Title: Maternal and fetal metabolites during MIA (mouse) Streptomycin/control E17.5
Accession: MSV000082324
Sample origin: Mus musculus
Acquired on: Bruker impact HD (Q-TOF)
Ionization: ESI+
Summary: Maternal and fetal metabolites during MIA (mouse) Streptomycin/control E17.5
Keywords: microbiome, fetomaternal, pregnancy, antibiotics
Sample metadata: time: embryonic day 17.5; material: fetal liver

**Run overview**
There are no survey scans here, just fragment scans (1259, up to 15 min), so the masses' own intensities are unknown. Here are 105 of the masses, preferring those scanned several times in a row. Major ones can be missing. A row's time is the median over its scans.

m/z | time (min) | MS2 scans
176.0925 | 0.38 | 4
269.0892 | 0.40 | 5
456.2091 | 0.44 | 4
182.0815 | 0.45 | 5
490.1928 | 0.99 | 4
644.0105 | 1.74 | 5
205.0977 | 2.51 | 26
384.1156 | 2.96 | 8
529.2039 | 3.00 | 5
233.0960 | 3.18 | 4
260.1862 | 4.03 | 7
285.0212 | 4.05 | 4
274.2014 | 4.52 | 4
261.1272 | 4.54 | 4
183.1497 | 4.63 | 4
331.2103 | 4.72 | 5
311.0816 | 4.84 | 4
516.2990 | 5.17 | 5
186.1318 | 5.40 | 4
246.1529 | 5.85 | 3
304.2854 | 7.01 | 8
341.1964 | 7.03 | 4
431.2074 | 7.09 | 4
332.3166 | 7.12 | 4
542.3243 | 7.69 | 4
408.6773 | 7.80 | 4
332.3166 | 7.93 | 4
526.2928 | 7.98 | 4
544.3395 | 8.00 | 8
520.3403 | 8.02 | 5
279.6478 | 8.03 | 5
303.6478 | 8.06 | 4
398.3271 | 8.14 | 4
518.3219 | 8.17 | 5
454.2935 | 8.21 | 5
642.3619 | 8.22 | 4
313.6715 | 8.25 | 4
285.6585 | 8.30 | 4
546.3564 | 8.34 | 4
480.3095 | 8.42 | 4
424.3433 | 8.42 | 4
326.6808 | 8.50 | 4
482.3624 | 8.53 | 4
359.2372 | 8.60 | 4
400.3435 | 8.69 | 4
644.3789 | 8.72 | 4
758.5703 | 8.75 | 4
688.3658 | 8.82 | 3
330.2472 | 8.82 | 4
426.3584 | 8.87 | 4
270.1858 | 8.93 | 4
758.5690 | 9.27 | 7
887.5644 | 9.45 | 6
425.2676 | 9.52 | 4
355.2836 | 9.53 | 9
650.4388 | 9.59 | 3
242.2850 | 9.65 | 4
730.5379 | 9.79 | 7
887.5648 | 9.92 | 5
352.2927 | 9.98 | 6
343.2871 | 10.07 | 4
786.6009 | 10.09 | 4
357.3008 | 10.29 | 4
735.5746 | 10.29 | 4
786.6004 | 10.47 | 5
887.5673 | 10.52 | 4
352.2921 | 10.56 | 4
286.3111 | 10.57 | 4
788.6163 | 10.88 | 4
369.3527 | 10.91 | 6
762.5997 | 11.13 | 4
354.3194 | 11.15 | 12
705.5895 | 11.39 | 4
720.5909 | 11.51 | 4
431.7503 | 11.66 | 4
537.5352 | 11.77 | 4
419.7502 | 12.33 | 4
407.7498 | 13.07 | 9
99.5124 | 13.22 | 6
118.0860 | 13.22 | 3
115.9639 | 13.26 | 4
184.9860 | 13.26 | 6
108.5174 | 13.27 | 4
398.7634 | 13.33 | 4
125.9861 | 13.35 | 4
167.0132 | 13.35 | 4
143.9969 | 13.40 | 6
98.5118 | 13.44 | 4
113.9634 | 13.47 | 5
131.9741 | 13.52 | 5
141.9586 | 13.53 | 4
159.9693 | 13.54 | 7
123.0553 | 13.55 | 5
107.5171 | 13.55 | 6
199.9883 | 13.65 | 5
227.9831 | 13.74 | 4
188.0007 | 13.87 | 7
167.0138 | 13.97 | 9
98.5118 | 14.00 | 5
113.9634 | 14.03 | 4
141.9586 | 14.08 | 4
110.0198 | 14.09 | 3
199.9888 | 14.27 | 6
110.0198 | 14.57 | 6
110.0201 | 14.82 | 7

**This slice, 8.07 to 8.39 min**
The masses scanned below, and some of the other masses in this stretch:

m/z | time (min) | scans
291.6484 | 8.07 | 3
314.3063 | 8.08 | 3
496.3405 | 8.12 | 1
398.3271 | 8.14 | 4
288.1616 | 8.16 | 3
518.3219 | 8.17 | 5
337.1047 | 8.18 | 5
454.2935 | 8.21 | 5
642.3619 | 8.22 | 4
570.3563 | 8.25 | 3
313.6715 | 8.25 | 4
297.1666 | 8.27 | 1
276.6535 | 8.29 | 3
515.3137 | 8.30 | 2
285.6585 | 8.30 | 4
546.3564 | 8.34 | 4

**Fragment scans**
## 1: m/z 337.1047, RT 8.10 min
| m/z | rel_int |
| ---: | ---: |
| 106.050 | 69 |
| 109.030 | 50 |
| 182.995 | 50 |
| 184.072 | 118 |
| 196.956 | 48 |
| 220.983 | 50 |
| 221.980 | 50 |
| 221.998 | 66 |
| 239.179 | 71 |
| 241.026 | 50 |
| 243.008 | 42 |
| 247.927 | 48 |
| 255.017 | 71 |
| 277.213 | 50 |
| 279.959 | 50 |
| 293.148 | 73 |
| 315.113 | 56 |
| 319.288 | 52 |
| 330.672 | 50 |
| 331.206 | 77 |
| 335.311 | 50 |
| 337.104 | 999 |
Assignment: Fragments with one fitting formula: 109.030 C6H5O2+, 106.050 C3H8NO3+.

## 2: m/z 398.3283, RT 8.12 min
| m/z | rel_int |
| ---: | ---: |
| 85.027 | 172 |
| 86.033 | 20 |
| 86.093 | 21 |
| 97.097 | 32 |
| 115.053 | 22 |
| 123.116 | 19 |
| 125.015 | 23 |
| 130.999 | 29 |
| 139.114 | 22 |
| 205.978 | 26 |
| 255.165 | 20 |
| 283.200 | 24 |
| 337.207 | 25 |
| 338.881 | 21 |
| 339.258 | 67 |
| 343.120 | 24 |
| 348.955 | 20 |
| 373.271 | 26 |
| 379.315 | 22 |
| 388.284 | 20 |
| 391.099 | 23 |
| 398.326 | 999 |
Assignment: The ion is C23H44NO4+. A better scan would help confirm this.

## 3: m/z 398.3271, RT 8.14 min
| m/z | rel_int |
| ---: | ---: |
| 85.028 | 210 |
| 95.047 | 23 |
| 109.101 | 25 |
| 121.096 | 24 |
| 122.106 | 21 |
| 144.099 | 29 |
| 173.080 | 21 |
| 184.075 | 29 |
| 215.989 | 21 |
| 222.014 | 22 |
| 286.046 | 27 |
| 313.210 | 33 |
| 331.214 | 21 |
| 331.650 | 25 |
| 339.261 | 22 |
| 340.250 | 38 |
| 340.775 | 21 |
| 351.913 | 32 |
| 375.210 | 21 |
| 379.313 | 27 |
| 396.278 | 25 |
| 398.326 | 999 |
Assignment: Ion formula probably C23H44NO4+.

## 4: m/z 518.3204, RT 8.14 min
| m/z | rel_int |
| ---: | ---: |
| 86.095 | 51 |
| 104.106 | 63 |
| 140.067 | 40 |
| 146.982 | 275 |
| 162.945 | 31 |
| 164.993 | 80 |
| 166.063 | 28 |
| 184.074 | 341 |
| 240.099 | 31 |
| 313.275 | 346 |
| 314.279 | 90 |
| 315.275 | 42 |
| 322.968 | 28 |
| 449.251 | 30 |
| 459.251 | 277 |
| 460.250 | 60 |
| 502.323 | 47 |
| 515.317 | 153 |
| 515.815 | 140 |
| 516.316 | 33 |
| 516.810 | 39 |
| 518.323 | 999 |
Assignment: The ion is C24H50NNaO7P+. Class: Glycerophospholipids.
Peaks: 104.106 = C5H14NO+ | 146.982 = C2H5NaO4P+ | 164.993 = C2H7NaO5P+ | 313.275 = C19H37O3+ | 459.251 = C21H41NaO7P+ (C3H9N lost) | 518.323 = C24H50NNaO7P+ (precursor)

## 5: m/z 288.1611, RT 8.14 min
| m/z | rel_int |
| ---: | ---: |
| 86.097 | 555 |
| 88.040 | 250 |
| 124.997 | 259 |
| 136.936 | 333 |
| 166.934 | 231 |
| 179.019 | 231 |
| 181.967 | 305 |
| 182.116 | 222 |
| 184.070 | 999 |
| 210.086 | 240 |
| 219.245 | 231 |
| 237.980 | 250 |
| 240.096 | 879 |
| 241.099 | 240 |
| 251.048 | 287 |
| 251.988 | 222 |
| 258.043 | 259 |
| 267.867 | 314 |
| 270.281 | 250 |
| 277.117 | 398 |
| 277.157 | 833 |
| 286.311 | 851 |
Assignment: Fragments with one fitting formula: 88.040 C3H6NO2+, 86.097 C5H12N+.

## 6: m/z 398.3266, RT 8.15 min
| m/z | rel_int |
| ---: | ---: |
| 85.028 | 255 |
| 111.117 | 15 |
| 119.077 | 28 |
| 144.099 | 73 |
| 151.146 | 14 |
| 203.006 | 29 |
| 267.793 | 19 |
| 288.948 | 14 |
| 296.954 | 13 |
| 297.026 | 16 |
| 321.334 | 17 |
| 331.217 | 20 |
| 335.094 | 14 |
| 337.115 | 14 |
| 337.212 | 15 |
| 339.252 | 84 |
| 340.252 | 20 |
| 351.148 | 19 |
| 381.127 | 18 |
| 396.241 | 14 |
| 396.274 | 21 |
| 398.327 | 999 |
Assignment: The ion is C23H44NO4+. Class: Fatty Acyls.
Peaks: 85.028 = C4H5O2+ | 111.117 = C8H15+ | 339.252 = C20H35O4+ (C3H9N lost) | 398.327 = C23H44NO4+ (precursor)

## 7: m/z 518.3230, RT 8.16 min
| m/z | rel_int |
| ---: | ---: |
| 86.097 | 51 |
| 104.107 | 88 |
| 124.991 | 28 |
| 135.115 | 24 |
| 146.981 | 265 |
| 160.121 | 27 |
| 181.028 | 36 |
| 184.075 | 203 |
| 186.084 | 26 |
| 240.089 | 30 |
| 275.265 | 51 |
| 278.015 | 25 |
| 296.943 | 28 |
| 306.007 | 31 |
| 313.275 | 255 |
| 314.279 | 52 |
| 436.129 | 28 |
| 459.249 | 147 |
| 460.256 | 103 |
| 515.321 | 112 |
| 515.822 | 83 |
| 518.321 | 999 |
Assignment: Likely the lipid LPC 16:0 (C24H50NO7P, [M+Na]+).
Peaks: 86.097 = C5H12N+ | 104.107 = C5H14NO+ | 146.981 = C2H5NaO4P+ | 313.275 = C19H37O3+ | 459.249 = C21H41NaO7P+ (C3H9N lost) | 518.321 = C24H50NNaO7P+ (precursor)

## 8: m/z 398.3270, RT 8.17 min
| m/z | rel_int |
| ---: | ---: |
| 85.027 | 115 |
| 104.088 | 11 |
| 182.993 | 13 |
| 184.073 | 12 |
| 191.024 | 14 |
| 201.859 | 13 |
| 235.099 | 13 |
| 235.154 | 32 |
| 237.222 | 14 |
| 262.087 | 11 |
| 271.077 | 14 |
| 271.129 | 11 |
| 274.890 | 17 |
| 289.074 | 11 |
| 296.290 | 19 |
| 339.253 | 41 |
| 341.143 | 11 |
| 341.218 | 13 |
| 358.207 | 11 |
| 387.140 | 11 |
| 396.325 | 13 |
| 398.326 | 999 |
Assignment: Ion formula probably C23H44NO4+.

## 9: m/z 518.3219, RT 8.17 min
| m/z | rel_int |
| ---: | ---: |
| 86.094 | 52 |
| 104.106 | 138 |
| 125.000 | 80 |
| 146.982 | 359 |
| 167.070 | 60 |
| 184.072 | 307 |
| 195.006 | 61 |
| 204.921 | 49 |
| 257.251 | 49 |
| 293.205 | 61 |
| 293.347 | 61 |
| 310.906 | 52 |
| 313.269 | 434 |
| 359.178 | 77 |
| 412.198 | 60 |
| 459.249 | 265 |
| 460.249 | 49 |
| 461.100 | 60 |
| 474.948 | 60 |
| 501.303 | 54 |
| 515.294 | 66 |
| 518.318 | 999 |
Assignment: Ion formula probably C24H50NNaO7P+.

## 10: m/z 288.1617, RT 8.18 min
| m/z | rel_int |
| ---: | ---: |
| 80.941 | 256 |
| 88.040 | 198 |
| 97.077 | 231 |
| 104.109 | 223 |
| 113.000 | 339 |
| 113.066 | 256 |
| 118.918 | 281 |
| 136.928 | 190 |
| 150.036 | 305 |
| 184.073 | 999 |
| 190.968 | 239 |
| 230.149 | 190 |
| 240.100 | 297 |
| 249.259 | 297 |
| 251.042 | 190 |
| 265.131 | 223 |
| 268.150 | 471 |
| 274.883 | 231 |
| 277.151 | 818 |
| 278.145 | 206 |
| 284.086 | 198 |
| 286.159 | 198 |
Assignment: Fragments with one fitting formula: 97.077 C5H9N2+, 88.040 C3H6NO2+.

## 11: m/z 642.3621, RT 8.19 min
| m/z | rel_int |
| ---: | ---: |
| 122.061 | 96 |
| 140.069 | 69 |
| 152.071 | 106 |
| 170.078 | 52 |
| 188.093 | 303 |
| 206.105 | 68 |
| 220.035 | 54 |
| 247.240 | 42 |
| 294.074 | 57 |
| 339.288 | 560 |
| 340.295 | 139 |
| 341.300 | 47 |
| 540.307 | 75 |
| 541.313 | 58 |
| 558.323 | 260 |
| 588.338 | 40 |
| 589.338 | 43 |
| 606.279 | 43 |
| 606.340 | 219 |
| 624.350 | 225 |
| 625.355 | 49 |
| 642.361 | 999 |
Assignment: Mass differences fit H2O to 624.350, 2 H2O to 606.340.

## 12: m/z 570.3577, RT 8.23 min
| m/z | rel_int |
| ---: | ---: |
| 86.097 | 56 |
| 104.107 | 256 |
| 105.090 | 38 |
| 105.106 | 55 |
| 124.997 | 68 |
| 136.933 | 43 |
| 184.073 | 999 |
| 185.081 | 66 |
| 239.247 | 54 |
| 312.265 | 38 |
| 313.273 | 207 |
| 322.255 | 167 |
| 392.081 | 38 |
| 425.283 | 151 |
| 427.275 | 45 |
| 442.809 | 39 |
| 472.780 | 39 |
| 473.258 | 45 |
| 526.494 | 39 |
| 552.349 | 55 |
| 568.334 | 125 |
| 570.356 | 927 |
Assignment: Likely formula C30H52NO7P ([M+H]+, ion C30H53NO7P+). Class: Glycerophospholipids.
Peaks: 86.097 = C5H12N+ | 104.107 = C5H14NO+ | 184.073 = C5H15NO4P+ | 185.081 = C9H13O4+ | 313.273 = C19H37O3+ | 425.283 = C24H42O4P+ | 552.349 = C30H51NO6P+ (H2O lost) | 570.356 = C30H53NO7P+ (precursor)

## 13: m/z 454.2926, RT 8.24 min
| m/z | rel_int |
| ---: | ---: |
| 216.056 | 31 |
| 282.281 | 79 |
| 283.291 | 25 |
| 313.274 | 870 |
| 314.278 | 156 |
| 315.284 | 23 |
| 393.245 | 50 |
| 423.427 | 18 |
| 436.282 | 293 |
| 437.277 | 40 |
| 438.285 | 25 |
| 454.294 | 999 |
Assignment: Level 3: LPE 16:0 | C21H44NO7P | [M+H]+.
Peaks: 282.281 = C18H36NO+ | 313.274 = C19H37O3+ | 436.282 = C21H43NO6P+ (H2O lost) | 454.294 = C21H45NO7P+ (precursor)

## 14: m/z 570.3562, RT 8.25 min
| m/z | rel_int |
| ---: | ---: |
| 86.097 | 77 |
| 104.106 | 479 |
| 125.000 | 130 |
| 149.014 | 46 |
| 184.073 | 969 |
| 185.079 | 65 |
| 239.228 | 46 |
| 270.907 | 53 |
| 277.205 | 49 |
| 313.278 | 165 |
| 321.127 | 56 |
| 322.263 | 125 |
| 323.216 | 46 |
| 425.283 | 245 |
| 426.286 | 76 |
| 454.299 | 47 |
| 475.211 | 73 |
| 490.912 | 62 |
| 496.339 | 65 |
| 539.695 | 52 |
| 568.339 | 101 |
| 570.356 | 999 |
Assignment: Likely formula C30H52NO7P ([M+H]+, ion C30H53NO7P+). Class: Glycerophospholipids.
Peaks: 86.097 = C5H12N+ | 125.000 = C2H6O4P+ | 184.073 = C5H15NO4P+ | 425.283 = C24H42O4P+ | 454.299 = C28H40NO4+ | 570.356 = C30H53NO7P+ (precursor)

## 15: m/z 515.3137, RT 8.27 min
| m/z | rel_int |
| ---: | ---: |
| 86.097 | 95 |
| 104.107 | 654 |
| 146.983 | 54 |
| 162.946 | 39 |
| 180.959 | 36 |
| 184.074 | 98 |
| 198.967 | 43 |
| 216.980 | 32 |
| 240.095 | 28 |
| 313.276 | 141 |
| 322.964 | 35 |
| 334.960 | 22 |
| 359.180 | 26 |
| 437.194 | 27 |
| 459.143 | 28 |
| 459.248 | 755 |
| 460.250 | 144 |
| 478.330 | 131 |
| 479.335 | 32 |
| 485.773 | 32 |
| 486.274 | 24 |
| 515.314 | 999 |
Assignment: Fragments with one fitting formula: 104.107 C5H14NO+, 86.097 C5H12N+.

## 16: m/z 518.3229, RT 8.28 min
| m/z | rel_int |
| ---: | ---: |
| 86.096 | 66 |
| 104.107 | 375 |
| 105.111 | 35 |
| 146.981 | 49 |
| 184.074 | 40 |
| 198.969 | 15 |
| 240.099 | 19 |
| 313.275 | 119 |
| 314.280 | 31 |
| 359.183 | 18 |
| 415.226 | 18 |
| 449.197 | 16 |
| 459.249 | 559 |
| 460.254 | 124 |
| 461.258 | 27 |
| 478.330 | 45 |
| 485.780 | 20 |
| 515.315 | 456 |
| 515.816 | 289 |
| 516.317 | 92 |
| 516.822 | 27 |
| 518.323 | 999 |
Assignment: Likely the lipid LPC 16:0 (C24H50NO7P, [M+Na]+).
Peaks: 86.096 = C5H12N+ | 104.107 = C5H14NO+ | 313.275 = C19H37O3+ | 459.249 = C21H41NaO7P+ (C3H9N lost) | 518.323 = C24H50NNaO7P+ (precursor)

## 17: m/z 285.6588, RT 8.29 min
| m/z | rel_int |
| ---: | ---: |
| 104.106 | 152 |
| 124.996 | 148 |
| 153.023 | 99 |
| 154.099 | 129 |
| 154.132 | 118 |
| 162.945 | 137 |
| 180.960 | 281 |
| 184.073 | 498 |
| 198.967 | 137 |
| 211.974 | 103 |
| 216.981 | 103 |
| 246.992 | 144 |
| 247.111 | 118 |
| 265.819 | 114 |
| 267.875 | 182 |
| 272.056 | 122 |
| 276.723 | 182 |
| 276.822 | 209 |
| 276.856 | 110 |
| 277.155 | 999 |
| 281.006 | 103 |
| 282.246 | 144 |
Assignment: Unassigned.

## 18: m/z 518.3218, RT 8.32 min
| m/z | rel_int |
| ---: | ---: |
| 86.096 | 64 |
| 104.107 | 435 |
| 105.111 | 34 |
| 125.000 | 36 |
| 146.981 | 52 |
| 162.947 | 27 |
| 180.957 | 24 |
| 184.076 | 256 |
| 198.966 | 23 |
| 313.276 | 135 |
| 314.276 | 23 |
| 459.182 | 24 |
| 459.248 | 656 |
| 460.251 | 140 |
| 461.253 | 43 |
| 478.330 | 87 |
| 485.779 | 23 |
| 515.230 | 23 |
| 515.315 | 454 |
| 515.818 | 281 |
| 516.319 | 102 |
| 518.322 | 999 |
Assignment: Likely the lipid LPC 16:0 (C24H50NO7P, [M+Na]+).
Peaks: 86.096 = C5H12N+ | 104.107 = C5H14NO+ | 146.981 = C2H5NaO4P+ | 184.076 = C12H10NO+ | 313.276 = C19H37O3+ | 459.248 = C21H41NaO7P+ (C3H9N lost) | 518.322 = C24H50NNaO7P+ (precursor)

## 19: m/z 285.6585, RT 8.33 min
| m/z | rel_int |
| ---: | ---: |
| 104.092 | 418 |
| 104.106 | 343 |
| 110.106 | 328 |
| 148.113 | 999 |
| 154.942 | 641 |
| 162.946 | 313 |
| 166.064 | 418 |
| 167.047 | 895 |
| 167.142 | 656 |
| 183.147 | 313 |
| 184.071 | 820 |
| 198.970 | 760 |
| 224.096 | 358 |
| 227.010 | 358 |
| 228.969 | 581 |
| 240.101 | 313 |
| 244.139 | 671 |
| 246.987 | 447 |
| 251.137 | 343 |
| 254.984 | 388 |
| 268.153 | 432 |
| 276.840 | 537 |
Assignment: No annotation.

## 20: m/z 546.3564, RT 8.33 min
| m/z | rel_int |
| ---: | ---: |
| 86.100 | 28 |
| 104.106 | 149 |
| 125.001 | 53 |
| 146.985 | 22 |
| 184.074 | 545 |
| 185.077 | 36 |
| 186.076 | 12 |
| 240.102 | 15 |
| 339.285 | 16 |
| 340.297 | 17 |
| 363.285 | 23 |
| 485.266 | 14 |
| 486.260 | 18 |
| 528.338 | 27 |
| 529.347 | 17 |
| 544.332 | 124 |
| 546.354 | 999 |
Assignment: A weak lead: LPC 20:3, C28H52NO7P, [M+H]+.
Peaks: 104.106 = C5H14NO+ | 125.001 = C2H6O4P+ | 146.985 = C4H4O4P+ | 184.074 = C5H15NO4P+ | 546.354 = C28H53NO7P+ (precursor)

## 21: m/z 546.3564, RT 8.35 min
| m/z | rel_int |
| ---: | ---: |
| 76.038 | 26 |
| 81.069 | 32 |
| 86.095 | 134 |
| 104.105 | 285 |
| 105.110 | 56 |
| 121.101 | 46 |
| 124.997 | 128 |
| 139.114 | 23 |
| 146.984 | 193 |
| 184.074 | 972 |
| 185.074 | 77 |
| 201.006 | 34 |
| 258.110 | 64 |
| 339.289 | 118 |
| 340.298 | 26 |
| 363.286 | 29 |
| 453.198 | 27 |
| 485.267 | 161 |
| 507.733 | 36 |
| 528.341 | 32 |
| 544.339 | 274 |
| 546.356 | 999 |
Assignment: A weak lead: LPC 20:3, C28H52NO7P, [M+H]+.
Peaks: 121.101 = C9H13+ | 146.984 = C4H4O4P+ | 184.074 = C5H15NO4P+ | 258.110 = C8H21NO6P+ | 339.289 = C21H39O3+ | 546.356 = C28H53NO7P+ (precursor)

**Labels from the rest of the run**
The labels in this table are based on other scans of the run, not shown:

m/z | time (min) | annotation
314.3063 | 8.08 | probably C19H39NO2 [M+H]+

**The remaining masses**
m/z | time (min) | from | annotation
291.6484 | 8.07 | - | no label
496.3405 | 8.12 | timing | probably [M+H]+ of the molecule that gives 518.3219 (likely LPC 16:0)
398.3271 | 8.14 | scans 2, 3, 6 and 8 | probably C23H44NO4+
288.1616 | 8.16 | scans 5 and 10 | no label
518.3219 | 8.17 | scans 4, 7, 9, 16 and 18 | likely LPC 16:0, C24H50NO7P [M+Na]+
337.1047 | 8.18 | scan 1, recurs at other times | no label (perhaps background, or a peak's tail)
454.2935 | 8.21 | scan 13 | LPE 16:0, C21H44NO7P [M+H]+
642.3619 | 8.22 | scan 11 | no label
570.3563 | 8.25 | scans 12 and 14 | probably C30H52NO7P [M+H]+
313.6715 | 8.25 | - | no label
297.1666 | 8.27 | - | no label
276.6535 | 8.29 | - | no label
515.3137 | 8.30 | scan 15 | no label
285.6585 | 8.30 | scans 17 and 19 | no label
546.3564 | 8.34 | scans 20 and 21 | tentatively LPC 20:3, C28H52NO7P [M+H]+

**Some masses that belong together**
- At 8.17 min, 2 masses probably come from one molecule, likely LPC 16:0 (C24H50NO7P): 518.3219 [M+Na]+ and 496.3405 [M+H]+.